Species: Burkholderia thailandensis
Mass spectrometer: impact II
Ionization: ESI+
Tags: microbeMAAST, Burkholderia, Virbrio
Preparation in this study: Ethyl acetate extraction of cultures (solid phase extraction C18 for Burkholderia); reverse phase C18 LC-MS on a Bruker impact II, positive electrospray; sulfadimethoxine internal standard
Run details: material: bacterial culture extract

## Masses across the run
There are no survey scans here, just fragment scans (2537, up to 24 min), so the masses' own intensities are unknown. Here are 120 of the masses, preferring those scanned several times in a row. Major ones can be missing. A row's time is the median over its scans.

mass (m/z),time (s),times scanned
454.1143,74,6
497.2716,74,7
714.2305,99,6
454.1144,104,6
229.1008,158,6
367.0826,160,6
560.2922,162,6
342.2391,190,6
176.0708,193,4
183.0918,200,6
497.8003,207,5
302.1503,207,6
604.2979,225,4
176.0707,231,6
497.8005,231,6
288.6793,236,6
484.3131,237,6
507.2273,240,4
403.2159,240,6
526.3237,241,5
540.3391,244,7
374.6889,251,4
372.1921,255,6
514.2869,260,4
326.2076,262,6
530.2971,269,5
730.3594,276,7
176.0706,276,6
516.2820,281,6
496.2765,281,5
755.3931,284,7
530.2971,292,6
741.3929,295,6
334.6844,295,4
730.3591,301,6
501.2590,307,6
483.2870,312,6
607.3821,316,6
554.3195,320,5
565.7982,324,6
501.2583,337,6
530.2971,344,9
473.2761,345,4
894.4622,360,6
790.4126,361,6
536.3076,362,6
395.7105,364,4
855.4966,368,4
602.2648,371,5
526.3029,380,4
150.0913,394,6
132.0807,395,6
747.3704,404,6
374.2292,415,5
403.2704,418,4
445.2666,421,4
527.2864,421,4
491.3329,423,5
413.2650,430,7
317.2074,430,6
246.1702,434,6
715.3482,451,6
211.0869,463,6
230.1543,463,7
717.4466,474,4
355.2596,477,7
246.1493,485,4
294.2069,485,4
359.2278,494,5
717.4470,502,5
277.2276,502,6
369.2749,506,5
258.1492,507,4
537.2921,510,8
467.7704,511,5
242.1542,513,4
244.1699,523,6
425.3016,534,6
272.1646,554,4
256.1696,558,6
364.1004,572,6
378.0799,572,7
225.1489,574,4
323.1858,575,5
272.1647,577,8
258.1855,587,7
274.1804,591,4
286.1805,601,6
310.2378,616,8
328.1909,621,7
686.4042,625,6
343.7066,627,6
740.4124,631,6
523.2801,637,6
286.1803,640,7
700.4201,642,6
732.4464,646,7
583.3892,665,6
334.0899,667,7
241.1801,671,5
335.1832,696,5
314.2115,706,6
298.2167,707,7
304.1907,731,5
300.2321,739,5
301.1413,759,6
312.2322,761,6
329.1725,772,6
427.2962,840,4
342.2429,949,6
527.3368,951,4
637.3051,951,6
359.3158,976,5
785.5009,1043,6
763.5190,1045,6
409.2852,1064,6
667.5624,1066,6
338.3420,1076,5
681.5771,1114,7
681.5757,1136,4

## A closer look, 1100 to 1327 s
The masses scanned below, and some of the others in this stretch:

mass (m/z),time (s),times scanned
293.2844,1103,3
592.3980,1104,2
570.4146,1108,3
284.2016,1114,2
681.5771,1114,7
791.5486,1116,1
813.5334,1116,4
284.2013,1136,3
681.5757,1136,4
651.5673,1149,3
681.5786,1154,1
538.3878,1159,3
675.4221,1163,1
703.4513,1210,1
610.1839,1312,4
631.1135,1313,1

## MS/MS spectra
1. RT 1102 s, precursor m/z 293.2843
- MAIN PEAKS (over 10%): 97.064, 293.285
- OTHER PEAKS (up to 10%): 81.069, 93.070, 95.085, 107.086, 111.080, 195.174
Fragment formulas: 107.086 C8H11+, 97.064 C6H9O+, 95.085 C7H11+, 93.070 C7H9+. Composition C20H37O+; not identified further. Estimated probability 1.00.

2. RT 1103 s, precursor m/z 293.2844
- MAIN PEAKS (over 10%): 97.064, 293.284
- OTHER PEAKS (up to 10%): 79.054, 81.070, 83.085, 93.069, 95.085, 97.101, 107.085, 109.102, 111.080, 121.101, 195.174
Composition C20H37O+; not identified further. Estimated probability 1.00.

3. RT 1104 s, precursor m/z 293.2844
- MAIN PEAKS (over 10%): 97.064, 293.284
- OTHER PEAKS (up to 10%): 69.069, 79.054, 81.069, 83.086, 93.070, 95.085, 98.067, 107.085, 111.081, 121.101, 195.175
Fragments: 97.064 C6H9O+, 95.085 C7H11+, 93.070 C7H9+. Composition C20H37O+; not identified further. Estimated probability 1.00.

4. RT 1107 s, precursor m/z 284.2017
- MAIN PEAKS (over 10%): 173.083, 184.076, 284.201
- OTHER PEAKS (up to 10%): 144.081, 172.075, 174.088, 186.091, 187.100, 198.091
Fragment formulas: 198.091 C13H12NO+, 186.091 C12H12NO+, 184.076 C12H10NO+, 172.075 C11H10NO+, 144.081 C10H10N+. C19H26NO+; most likely C19H25NO as [M+H]+. No structure assigned. Estimated probability 0.98. Likely class: Quinolines and derivatives.

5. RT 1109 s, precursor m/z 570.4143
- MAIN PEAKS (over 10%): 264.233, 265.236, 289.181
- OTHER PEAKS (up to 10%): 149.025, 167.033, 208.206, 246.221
Tentative formulas, best first: C35H56NO5+, score 0.33.

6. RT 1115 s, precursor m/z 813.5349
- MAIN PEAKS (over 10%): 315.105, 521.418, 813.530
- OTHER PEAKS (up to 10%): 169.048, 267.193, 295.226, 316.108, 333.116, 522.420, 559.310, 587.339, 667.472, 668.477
Fragments: 333.116 C12H22NaO9+, 315.105 C12H20NaO8+. C42H78NaO13+; most likely C42H78O13 as [M+Na]+. No structure assigned. Estimated probability 0.95.
Ranked candidates for C42H78O13 [M+Na]+:
- CCCCCCCCCCCCCC(CC(=O)O)OC(=O)CC(CCCCCCCCCCC)OC1OC(C)C(O)C(O)C1OC1OC(C)C(O)C(O)C1O (in silico), p=8%
- CCCCCCCCCCCCCC(CC(=O)OC(CCCCCCCCCCC)CC(=O)O)OC1OC(C)C(O)C(O)C1OC1OC(C)C(O)C(O)C1O (in silico), p=5%
- not listed, p=87%

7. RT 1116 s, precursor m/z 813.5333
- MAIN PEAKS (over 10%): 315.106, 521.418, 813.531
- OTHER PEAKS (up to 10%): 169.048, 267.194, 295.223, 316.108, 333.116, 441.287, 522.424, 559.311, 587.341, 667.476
Peaks explained: 315.106 C12H20NaO8+, 295.223 C16H32NaO3+. C42H78NaO13+; most likely C42H78O13 as [M+Na]+. No structure assigned. Estimated probability 0.95.
Ranked candidates for C42H78O13 [M+Na]+:
- CCCCCCCCCCCCCC(CC(=O)O)OC(=O)CC(CCCCCCCCCCC)OC1OC(C)C(O)C(O)C1OC1OC(C)C(O)C(O)C1O (in silico), p=8%
- CCCCCCCCCCCCCC(CC(=O)OC(CCCCCCCCCCC)CC(=O)O)OC1OC(C)C(O)C(O)C1OC1OC(C)C(O)C(O)C1O (in silico), p=5%
- not listed, p=87%

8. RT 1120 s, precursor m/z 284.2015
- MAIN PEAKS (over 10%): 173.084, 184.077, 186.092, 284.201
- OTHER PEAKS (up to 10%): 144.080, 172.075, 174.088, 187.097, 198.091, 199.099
Assigned product ions: 198.091 C13H12NO+, 186.092 C12H12NO+, 172.075 C11H10NO+, 144.080 C10H10N+. C19H26NO+; most likely C19H25NO as [M+H]+. No structure assigned. Estimated probability 0.99. Likely class: Quinolines and derivatives.

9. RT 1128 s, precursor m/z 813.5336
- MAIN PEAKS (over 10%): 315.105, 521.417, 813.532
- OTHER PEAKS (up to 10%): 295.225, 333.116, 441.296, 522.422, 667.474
Assigned ions: 667.474 C36H68NaO9+, 521.417 C30H58NaO5+, 333.116 C12H22NaO9+, 315.105 C12H20NaO8+. C42H78NaO13+; most likely C42H78O13 as [M+Na]+. No structure assigned. Estimated probability 0.92.
Ranked candidates for C42H78O13 [M+Na]+:
- CCCCCCCCCCCCCC(CC(=O)O)OC(=O)CC(CCCCCCCCCCC)OC1OC(C)C(O)C(O)C1OC1OC(C)C(O)C(O)C1O (in silico), p=8%
- CCCCCCCCCCCCCC(CC(=O)OC(CCCCCCCCCCC)CC(=O)O)OC1OC(C)C(O)C(O)C1OC1OC(C)C(O)C(O)C1O (in silico), p=5%
- not listed, p=87%

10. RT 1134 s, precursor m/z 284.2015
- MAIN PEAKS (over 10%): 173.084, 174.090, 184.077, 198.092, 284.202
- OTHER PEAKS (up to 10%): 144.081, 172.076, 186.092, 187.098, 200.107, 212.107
Fragments: 198.092 C13H12NO+, 184.077 C12H10NO+. C19H26NO+; most likely C19H25NO as [M+H]+. No structure assigned. Estimated probability 0.99. Likely class: Quinolines and derivatives.

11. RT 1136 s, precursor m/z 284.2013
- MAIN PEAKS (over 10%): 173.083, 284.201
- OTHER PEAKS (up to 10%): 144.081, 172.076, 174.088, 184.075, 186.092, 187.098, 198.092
Peaks explained: 186.092 C12H12NO+, 184.075 C12H10NO+. C19H26NO+; most likely C19H25NO as [M+H]+. No structure assigned. Estimated probability 0.98. Likely class: Quinolines and derivatives.

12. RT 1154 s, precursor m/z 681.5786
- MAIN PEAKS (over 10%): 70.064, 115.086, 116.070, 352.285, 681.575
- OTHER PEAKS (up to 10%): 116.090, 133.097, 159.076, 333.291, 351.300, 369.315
Fragments: 116.070 C5H10NO2+, 115.086 C5H11N2O+. Tentatively CCCCCCCCCCCCCC(CC(=O)NC(CCCN)C(=O)O)OC(=O)CC(O)CCCCCCCC1CC1CCCCCC or a related isomer (C40H76N2O6, [M+H]+). Estimated probability 0.53. Likely class: Carboxylic acids and derivatives.

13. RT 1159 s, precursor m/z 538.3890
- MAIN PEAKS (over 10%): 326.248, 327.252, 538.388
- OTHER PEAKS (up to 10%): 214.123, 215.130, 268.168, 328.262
Tentative formulas, best first: C34H52NO4+, score 0.88. If right, neutral C34H51NO4, [M+H]+. Under C34H52NO4+: fragment formulas: 326.248 C22H32NO+, 214.123 C14H16NO+.

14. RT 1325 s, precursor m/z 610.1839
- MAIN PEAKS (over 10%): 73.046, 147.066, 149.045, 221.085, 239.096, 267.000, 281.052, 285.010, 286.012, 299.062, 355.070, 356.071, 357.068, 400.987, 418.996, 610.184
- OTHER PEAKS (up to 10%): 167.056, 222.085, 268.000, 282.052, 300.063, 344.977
By mass alone: 149.045 C5H9O5+, 147.066 C6H11O4+.

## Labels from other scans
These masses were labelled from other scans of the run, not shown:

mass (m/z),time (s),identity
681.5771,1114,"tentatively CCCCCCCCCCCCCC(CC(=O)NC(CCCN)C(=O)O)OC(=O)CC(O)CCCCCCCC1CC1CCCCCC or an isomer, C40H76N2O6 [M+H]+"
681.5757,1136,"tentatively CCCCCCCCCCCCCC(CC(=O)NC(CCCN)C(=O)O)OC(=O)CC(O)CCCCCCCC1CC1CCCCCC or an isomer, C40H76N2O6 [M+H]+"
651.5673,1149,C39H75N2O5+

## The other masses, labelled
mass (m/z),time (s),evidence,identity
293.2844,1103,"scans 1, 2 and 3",C20H37O+
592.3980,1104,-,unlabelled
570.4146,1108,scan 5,unlabelled
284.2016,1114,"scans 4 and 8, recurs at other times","probably C19H25NO [M+H]+ (perhaps background, or a peak's tail)"
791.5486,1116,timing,probably [M+H]+ of the molecule that gives 813.5334 (C42H78O13)
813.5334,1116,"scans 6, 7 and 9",probably C42H78O13 [M+Na]+
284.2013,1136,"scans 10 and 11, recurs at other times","probably C19H25NO [M+H]+ (perhaps background, or a peak's tail)"
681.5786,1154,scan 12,"tentatively CCCCCCCCCCCCCC(CC(=O)NC(CCCN)C(=O)O)OC(=O)CC(O)CCCCCCCC1CC1CCCCCC or an isomer, C40H76N2O6 [M+H]+"
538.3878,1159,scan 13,unlabelled
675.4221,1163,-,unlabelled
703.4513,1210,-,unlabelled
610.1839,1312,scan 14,unlabelled
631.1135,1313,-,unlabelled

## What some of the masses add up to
- At 1116 s, 2 masses probably come from one molecule, C42H78O13: 813.5334 [M+Na]+ and 791.5486 [M+H]+.